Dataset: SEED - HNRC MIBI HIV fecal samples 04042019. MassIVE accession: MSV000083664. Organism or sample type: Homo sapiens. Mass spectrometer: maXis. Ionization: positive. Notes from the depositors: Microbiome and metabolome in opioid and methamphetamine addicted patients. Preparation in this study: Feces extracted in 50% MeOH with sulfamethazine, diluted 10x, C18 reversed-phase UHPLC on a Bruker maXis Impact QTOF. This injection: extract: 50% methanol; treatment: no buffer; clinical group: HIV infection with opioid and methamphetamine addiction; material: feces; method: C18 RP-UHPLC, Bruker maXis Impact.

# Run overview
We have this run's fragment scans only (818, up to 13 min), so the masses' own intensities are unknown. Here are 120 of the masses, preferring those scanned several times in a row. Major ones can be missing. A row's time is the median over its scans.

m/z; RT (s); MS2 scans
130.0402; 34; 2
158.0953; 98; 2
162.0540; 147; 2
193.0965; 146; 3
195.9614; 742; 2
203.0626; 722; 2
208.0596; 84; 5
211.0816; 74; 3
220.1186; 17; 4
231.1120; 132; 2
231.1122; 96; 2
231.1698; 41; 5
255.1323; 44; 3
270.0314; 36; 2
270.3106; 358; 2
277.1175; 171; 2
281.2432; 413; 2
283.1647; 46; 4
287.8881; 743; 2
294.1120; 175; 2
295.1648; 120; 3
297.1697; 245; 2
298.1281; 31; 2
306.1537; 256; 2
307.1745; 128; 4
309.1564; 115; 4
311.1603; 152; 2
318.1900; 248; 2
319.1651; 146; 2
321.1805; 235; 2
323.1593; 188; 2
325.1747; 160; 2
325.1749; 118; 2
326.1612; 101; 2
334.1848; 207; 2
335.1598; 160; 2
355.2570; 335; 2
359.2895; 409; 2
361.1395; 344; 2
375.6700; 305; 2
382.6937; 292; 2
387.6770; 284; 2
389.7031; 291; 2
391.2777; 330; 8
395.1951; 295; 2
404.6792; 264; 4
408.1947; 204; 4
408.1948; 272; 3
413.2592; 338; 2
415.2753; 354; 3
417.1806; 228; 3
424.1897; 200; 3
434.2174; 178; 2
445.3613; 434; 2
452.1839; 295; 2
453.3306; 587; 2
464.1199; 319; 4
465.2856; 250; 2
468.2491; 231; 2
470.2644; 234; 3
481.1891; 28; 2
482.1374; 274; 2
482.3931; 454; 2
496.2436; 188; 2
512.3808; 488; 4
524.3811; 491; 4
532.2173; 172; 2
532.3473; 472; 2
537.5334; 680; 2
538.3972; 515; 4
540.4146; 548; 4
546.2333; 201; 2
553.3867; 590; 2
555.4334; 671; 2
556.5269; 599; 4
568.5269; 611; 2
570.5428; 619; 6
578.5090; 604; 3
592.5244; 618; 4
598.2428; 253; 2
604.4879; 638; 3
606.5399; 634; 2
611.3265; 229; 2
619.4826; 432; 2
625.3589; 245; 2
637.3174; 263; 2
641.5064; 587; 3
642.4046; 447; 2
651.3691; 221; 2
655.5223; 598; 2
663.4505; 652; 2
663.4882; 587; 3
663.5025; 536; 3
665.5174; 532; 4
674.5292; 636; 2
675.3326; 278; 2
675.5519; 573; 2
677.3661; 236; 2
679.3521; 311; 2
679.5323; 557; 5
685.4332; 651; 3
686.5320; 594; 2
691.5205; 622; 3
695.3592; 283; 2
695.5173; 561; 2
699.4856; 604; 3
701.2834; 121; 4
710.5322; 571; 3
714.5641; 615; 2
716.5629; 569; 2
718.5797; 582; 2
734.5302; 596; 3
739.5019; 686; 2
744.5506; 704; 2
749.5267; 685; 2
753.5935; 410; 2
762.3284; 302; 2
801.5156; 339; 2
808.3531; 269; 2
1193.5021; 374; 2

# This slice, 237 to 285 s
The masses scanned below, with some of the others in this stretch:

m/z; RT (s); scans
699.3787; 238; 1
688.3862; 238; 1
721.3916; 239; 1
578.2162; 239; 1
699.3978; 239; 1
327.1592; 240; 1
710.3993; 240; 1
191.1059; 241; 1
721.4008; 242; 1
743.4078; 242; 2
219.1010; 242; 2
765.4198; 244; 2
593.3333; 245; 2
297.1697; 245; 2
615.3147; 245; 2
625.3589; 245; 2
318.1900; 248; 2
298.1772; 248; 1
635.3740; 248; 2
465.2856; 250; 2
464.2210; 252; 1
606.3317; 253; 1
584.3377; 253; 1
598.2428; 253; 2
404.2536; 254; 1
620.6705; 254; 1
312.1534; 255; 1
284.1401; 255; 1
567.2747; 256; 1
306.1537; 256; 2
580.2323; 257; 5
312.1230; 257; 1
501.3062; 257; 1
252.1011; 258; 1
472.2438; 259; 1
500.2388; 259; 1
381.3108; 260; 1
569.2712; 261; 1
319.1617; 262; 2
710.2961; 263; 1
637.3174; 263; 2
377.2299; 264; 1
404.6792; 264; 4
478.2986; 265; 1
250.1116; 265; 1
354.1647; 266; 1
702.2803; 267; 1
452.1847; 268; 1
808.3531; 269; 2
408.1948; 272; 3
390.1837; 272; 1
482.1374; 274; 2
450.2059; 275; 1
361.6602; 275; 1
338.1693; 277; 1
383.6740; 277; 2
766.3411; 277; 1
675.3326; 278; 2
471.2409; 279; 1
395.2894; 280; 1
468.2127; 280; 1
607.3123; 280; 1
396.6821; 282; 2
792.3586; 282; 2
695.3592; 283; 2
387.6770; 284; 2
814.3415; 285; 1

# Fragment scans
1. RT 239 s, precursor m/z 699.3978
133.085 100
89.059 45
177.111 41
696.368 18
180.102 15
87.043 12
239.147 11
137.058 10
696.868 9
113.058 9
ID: Fragments with one fitting formula: 89.059 C4H9O2+, 87.043 C4H7O2+. Commonly read as 89.059 (polyethylene glycol unit), though other structures fit.

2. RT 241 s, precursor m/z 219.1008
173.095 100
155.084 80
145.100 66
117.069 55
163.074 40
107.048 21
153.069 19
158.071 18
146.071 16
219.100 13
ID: Fragments: 173.095 C12H13O+, 155.084 C12H11+, 145.100 C11H13+, 117.069 C9H9+. C13H15O3+; most likely C13H14O3 as [M+H]+. No structure assigned.
Possible structures for C13H14O3 [M+H]+ (probability):
13% 2-(2-methyl-3-oxo-1,2-dihydroinden-5-yl)propanoic acid, CC1Cc2ccc(C(C)C(=O)O)cc2C1=O
87% something else

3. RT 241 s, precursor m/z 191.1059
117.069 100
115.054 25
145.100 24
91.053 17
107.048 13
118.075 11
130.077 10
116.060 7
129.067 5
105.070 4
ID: Ion formula C12H15O2+; adduct and structure open.

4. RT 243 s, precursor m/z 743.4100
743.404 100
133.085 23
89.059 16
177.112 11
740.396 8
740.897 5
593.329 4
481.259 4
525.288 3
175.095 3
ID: Fragments with one fitting formula: 89.059 C4H9O2+. Commonly read as 89.059 (polyethylene glycol unit), though other structures fit.

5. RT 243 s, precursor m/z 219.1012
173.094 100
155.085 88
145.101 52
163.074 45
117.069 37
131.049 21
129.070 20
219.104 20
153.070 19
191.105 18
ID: C13H15O3+; most likely C13H14O3 as [M+H]+. No structure assigned.
Possible structures for C13H14O3 [M+H]+ (probability):
13% 2-(2-methyl-3-oxo-1,2-dihydroinden-5-yl)propanoic acid, CC1Cc2ccc(C(C)C(=O)O)cc2C1=O
87% something else

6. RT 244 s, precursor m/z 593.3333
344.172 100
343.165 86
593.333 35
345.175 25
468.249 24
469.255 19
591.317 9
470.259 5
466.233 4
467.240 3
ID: Peaks explained: 469.255 C28H37O6+, 344.172 C22H22N3O+. C33H45N4O6+; most likely C33H44N4O6 as [M+H]+. No structure assigned. Class: Tetrapyrroles and derivatives.
Possible structures for C33H44N4O6 [M+H]+ (probability):
12% CCC1=C(C)C(=O)NC1CC1=NC(=Cc2[nH]c(CC3NC(=O)C(CC)C3C)c(C)c2CCC(=O)O)C(CCC(=O)O)=C1C (in silico)
4% CCC=C(C)C(Cc1[nH]c(C=C2N=C(CC3NC(=O)C(C)=C3CC)C(C)=C2CCC(=O)O)c(CCC(=O)O)c1C)NC=O
84% something else

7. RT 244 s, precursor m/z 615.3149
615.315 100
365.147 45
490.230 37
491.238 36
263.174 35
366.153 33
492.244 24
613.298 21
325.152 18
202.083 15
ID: Appears at about the same time as scan 6, and together they fit one molecule, C33H44N4O6, as [M+H]+ there and [M+Na]+ here. Tentatively Urobilinogen, CCC1=C(C)C(Cc2[nH]c(Cc3[nH]c(CC4NC(=O)C(C)=C4CC)c(C)c3CCC(=O)O)c(CCC(=O)O)c2C)NC1=O (C33H44N4O6, [M+Na]+). Class: Tetrapyrroles and derivatives.
Possible structures for C33H44N4O6 [M+Na]+ (probability):
59% Urobilinogen, CCC1=C(C)C(Cc2[nH]c(Cc3[nH]c(CC4NC(=O)C(C)=C4CC)c(C)c3CCC(=O)O)c(CCC(=O)O)c2C)NC1=O
5% CCC1=C(C)C(Cc2[nH]c(Cc3[nH]c(CC4NC(=O)C(CC)=C4C)c(C)c3CCC(=O)O)c(CCC(=O)O)c2C)NC1=O
36% something else

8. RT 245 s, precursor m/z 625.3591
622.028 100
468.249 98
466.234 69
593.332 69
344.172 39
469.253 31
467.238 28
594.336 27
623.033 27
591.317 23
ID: Losses from the precursor: CH4O to 593.332. C34H49N4O7+; most likely C34H48N4O7 as [M+H]+. No structure assigned. Class: Tetrapyrroles and derivatives.

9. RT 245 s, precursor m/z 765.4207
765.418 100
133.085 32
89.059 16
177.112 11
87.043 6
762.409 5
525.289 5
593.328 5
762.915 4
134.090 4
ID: Fragments with one fitting formula: 89.059 C4H9O2+, 87.043 C4H7O2+. Commonly read as 89.059 (polyethylene glycol unit), though other structures fit.

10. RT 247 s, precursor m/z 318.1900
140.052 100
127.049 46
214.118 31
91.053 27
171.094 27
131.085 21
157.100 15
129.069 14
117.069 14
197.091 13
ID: Fragments with one fitting formula: 157.100 C12H13+, 131.085 C10H11+, 129.069 C10H9+.

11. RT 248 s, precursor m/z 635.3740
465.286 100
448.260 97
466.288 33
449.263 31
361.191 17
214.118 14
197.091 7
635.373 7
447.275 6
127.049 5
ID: Likely CC(C)c1nc(CN(C)C(=O)NC(CCN2CCOCC2)C(=O)NC(CCC(N)Cc2ccccc2)Cc2ccccc2)cs1 (C35H50N6O3S, [M+H]+). Class: Carboxylic acids and derivatives.
Possible structures for C35H50N6O3S [M+H]+ (probability):
77% CC(C)c1nc(CN(C)C(=O)NC(CCN2CCOCC2)C(=O)NC(CCC(N)Cc2ccccc2)Cc2ccccc2)cs1
23% something else

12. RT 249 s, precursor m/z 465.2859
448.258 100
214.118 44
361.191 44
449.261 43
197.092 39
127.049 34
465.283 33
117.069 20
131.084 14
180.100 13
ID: Fragments: 448.258 C27H34N3O3+, 361.191 C23H25N2O2+, 214.118 C9H16N3O3+. Ion formula C27H37N4O3+; adduct and structure open.

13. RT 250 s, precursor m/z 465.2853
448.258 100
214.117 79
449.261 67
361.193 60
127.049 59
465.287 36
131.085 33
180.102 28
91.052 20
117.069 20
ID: Assigned product ions: 448.258 C27H34N3O3+, 214.117 C9H16N3O3+. Ion formula C27H37N4O3+; adduct and structure open.

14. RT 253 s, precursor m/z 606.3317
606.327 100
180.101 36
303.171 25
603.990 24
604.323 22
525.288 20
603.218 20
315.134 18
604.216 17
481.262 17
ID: Best ion formula, uncertain: C33H44N5O6+. This ion alone may not settle the call.

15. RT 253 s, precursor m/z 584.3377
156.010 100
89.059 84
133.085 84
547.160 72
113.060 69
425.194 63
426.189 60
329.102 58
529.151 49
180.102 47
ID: Best ion formula, uncertain: C30H50NO10+. This spectrum alone may not be enough to confirm it.

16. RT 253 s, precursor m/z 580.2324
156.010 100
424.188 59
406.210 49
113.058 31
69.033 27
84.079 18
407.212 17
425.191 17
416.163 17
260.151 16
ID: Fragments with one fitting formula: 84.079 C5H10N+. Commonly read as 84.079 (lysine or pipecolate immonium), though other structures fit. Ranked ion formulas (unconfirmed): C32H40NO5P2+ 0.43.

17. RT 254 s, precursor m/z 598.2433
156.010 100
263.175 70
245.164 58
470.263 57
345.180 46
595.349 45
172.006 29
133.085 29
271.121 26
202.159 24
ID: No annotation.

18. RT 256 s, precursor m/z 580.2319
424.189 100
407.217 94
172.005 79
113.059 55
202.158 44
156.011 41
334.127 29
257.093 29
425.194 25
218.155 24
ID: Best ion formula, uncertain: C27H38N3O9S+.

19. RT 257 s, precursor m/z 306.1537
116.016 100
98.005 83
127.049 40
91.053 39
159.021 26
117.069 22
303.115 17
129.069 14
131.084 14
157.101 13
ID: Fragments with one fitting formula: 157.101 C12H13+, 129.069 C10H9+.

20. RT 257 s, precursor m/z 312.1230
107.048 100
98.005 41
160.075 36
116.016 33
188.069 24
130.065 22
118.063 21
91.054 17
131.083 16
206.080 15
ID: Fragments with one fitting formula: 130.065 C9H8N+, 91.054 C7H7+. Commonly read as 130.065 (indole methylene), 91.054 (benzyl or tropylium), though other structures fit. Ranked ion formulas (unconfirmed): C15H22NO4S+ 0.28.

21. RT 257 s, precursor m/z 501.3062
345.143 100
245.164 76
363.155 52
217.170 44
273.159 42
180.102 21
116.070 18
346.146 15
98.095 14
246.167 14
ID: Fragments with one fitting formula: 116.070 C5H10NO2+, 98.095 C6H12N+.

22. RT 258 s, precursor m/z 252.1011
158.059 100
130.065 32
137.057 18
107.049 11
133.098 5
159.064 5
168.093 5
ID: C16H14NO2+; most likely C16H13NO2 as [M+H]+. No structure assigned.

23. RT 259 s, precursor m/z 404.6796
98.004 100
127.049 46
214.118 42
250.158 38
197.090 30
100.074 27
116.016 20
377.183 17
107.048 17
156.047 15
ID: Unknown.

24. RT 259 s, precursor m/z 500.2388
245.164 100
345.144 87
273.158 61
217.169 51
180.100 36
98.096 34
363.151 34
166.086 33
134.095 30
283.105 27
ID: Fragments with one fitting formula: 98.096 C6H12N+.

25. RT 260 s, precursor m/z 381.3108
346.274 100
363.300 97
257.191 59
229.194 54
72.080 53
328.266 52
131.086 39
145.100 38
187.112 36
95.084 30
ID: Losses from the precursor: H2O to 363.300, H2O + NH3 to 346.274. Best ion formula, uncertain: C22H41N2O3+.

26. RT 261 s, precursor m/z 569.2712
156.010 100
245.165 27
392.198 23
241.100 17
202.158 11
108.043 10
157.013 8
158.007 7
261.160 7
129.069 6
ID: Losses from the precursor: C12H20O10 to 245.165. Fragments with one fitting formula: 129.069 C10H9+.

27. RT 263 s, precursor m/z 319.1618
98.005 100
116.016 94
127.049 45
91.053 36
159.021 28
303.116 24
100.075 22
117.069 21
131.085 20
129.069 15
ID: Fragments with one fitting formula: 131.085 C10H11+, 129.069 C10H9+, 117.069 C9H9+.

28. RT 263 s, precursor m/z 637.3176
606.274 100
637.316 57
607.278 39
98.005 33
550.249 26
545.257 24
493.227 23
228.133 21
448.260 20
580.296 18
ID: Losses from the precursor: CH5N to 606.274. Peaks explained: 606.274 C32H40N5O5S+, 550.249 C29H36N5O4S+, 98.005 C4H4NS+. Likely CNC(=O)NC(CCN1CCOCC1)C(=O)NC(CCC(Cc1ccccc1)NC(=O)OCc1cncs1)Cc1ccccc1 (C33H44N6O5S, [M+H]+). Class: Carboxylic acids and derivatives.
Possible structures for C33H44N6O5S [M+H]+ (probability):
79% CNC(=O)NC(CCN1CCOCC1)C(=O)NC(CCC(Cc1ccccc1)NC(=O)OCc1cncs1)Cc1ccccc1
21% something else

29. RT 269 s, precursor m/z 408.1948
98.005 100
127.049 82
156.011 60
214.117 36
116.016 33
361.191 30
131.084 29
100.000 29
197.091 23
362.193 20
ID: Tentatively CC(C)(O)CN(CC(O)C(N)Cc1ccccc1)S(=O)(=O)c1ccc(N)cc1 (C20H29N3O4S, [M+H]+). Class: Benzene and substituted derivatives. A better scan would help confirm this.
Possible structures for C20H29N3O4S [M+H]+ (probability):
57% CC(C)(O)CN(CC(O)C(N)Cc1ccccc1)S(=O)(=O)c1ccc(N)cc1
43% something else

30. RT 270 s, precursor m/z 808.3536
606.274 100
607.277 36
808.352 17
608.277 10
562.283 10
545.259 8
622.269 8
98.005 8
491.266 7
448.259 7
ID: C40H54N7O7S2+; most likely C40H53N7O7S2 as [M+H]+. No structure assigned. Class: Carboxylic acids and derivatives.
Possible structures for C40H53N7O7S2 [M+H]+ (probability):
8% CN(Cc1csc(C(C)(C)OO)n1)C(=O)NC(CCN1CCOCC1)C(=O)NC(CCC(Cc1ccccc1)NC(=O)OCc1cncs1)Cc1ccccc1 (in silico)
7% CN(Cc1csc(C(C)(O)CO)n1)C(=O)NC(CCN1CCOCC1)C(=O)NC(CCC(Cc1ccccc1)NC(=O)OCc1cncs1)Cc1ccccc1 (in silico)
85% something else

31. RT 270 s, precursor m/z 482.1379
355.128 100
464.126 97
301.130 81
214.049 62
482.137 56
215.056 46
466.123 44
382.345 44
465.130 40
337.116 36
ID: Losses from the precursor: H2O to 464.126. Ranked ion formulas (unconfirmed): C25H24NO9+ 0.25.

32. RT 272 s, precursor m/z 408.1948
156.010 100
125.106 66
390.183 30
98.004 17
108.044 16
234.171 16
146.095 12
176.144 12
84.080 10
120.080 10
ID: Losses from the precursor: H2O to 390.183. [M+H]+ of C20H29N3O4S; a weak lead is CC(C)(O)CN(CC(O)C(N)Cc1ccccc1)S(=O)(=O)c1ccc(N)cc1 or something close to it. Class: Benzene and substituted derivatives.
Possible structures for C20H29N3O4S [M+H]+ (probability):
36% CC(C)(O)CN(CC(O)C(N)Cc1ccccc1)S(=O)(=O)c1ccc(N)cc1
64% something else

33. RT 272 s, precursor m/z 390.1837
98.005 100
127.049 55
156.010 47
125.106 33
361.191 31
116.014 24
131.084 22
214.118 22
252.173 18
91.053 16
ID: Comes out with scan 29, and together they fit one molecule, C20H29N3O4S, as [M+H]+ there and [M+H-H2O]+ here. So this ion is probably C20H28N3O3S+.

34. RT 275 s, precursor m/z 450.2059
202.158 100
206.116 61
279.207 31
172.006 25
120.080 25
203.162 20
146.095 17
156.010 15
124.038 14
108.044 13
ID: Fragments with one fitting formula: 146.095 C10H12N+, 120.080 C8H10N+. Commonly read as 120.080 (phenylalanine immonium), though other structures fit. Ranked ion formulas (unconfirmed): C18H32N3O10+ 0.46.

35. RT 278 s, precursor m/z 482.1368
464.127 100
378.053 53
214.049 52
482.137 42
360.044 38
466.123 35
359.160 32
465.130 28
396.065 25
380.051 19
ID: Losses from the precursor: H2O to 464.127. Ranked ion formulas (unconfirmed): C20H24N3O11+ 0.41.

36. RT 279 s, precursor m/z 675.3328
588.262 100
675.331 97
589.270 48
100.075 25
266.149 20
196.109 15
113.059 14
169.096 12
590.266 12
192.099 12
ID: Best ion formula, uncertain: C36H47N6O5S+.

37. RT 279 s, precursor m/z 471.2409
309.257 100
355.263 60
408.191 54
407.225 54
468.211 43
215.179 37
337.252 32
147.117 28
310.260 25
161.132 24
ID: Fragment formulas: 407.225 C23H35O4S+, 355.263 C21H39O2S+, 337.252 C21H37OS+, 147.117 C11H15+. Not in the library, but it fragments like 12-Ketolithocholic acid (CC(CCC(=O)O)C1CCC2C3CCC4CC(O)CCC4(C)C3CC(=O)C12C) offset by +79.9568 = +O3S. Likely C24H38O7S, observed as [M+H]+. Treat the relationship as a lead only.

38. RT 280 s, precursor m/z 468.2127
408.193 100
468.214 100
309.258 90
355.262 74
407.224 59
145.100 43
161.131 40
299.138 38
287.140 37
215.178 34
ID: Losses from the precursor: C2H4O2 to 408.193. Best ion formula, uncertain: C25H30N3O6+. A better scan would help confirm this.

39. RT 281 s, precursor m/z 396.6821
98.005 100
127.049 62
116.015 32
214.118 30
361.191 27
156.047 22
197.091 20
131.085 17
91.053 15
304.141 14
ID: Fragments with one fitting formula: 131.085 C10H11+.

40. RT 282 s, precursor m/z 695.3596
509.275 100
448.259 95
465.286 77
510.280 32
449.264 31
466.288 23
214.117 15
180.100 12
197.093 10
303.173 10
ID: C36H51N6O6S+; most likely C36H50N6O6S as [M+H]+. No structure assigned. Class: Carboxylic acids and derivatives.
Possible structures for C36H50N6O6S [M+H]+ (probability):
14% CN(Cc1csc(C(C)(C)O)n1)C(=O)NC(CCN1CCOCC1)C(=O)NC(CCC(Cc1ccccc1)NC(=O)O)Cc1ccccc1 (in silico)
4% COCCN(C)C(=O)NC(CCN1CCOCC1)C(=O)NC(CCC(Cc1ccccc1)NC(=O)OCc1cncs1)Cc1ccccc1
82% something else

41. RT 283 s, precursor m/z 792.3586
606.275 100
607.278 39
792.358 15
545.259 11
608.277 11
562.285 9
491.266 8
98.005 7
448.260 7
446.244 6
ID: Tentatively CN(Cc1csc(C(C)(C)O)n1)C(=O)NC(CCN1CCOCC1)C(=O)NC(CCC(Cc1ccccc1)NC(=O)OCc1cncs1)Cc1ccccc1 (C40H53N7O6S2, [M+H]+). Class: Carboxylic acids and derivatives.
Possible structures for C40H53N7O6S2 [M+H]+ (probability):
60% CN(Cc1csc(C(C)(C)O)n1)C(=O)NC(CCN1CCOCC1)C(=O)NC(CCC(Cc1ccccc1)NC(=O)OCc1cncs1)Cc1ccccc1
4% CC(CO)c1nc(CN(C)C(=O)NC(CCN2CCOCC2)C(=O)NC(CCC(Cc2ccccc2)NC(=O)OCc2cncs2)Cc2ccccc2)cs1 (in silico)
36% something else

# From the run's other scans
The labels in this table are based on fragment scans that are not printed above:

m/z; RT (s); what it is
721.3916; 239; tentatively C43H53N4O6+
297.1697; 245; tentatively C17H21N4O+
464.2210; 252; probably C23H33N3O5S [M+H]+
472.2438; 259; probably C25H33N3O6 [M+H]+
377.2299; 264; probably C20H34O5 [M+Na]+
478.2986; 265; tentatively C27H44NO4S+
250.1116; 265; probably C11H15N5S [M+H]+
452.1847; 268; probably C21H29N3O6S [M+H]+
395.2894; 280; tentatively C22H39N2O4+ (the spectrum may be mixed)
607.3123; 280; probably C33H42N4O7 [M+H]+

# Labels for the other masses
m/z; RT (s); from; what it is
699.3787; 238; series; likely an ethoxylated polymer, in a series with steps of C2H4O
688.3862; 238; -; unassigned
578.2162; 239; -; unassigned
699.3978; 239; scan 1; unassigned
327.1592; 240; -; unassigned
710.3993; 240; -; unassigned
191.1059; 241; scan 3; C12H15O2+
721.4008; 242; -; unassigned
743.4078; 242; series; likely an ethoxylated polymer, in a series with steps of C2H4O
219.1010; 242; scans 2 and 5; probably C13H14O3 [M+H]+
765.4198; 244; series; likely an ethoxylated polymer, in a series with steps of C2H4O
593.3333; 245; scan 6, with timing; probably [M+H]+ of the molecule that gives 615.3147 (tentatively Urobilinogen)
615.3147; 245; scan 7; tentatively Urobilinogen, C33H44N4O6 [M+Na]+
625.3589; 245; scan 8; probably C34H48N4O7 [M+H]+
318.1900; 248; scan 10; unassigned
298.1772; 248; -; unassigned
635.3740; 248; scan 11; likely CC(C)c1nc(CN(C)C(=O)NC(CCN2CCOCC2)C(=O)NC(CCC(N)Cc2ccccc2)Cc2ccccc2)cs1, C35H50N6O3S [M+H]+
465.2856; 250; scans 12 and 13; C27H37N4O3+
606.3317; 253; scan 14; tentatively C33H44N5O6+
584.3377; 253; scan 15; tentatively C30H50NO10+
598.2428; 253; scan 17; unassigned
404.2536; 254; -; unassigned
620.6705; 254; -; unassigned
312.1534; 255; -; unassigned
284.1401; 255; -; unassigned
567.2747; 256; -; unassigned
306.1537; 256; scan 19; unassigned
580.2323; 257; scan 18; tentatively C27H38N3O9S+
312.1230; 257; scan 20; unassigned
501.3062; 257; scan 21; unassigned
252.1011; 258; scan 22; probably C16H13NO2 [M+H]+
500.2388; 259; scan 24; unassigned
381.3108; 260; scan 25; tentatively C22H41N2O3+
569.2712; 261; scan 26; unassigned
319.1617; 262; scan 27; unassigned
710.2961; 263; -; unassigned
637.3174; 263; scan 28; likely CNC(=O)NC(CCN1CCOCC1)C(=O)NC(CCC(Cc1ccccc1)NC(=O)OCc1cncs1)Cc1ccccc1, C33H44N6O5S [M+H]+
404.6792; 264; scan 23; unassigned
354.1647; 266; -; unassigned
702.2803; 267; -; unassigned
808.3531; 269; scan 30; probably C40H53N7O7S2 [M+H]+
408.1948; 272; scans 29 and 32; tentatively CC(C)(O)CN(CC(O)C(N)Cc1ccccc1)S(=O)(=O)c1ccc(N)cc1, C20H29N3O4S [M+H]+
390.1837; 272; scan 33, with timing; probably [M+H-H2O]+ of the molecule that gives 408.1948 (C20H29N3O4S)
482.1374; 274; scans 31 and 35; unassigned
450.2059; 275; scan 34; unassigned
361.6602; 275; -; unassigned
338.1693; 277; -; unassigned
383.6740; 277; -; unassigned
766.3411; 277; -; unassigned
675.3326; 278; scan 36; tentatively C36H47N6O5S+
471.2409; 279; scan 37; probably C24H38O7S [M+H]+
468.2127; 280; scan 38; tentatively C25H30N3O6+
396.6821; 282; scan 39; unassigned
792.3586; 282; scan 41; tentatively CN(Cc1csc(C(C)(C)O)n1)C(=O)NC(CCN1CCOCC1)C(=O)NC(CCC(Cc1ccccc1)NC(=O)OCc1cncs1)Cc1ccccc1, C40H53N7O6S2 [M+H]+
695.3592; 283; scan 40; probably C36H50N6O6S [M+H]+
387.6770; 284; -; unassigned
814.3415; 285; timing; probably [M+Na]+ of the molecule that gives 792.3586 (C40H53N7O6S2)

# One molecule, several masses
- At 245 s, 2 masses probably come from one molecule, tentatively Urobilinogen (C33H44N4O6): 615.3147 [M+Na]+ and 593.3333 [M+H]+.
- At 272 s, 2 masses probably come from one molecule, tentatively CC(C)(O)CN(CC(O)C(N)Cc1ccccc1)S(=O)(=O)c1ccc(N)cc1 (C20H29N3O4S): 408.1948 [M+H]+ and 390.1837 [M+H-H2O]+.
- At 282 s, 2 masses probably come from one molecule, tentatively CN(Cc1csc(C(C)(C)O)n1)C(=O)NC(CCN1CCOCC1)C(=O)NC(CCC(Cc1ccccc1)NC(=O)OCc1cncs1)Cc1ccccc1 (C40H53N7O6S2): 792.3586 [M+H]+ and 814.3415 [M+Na]+.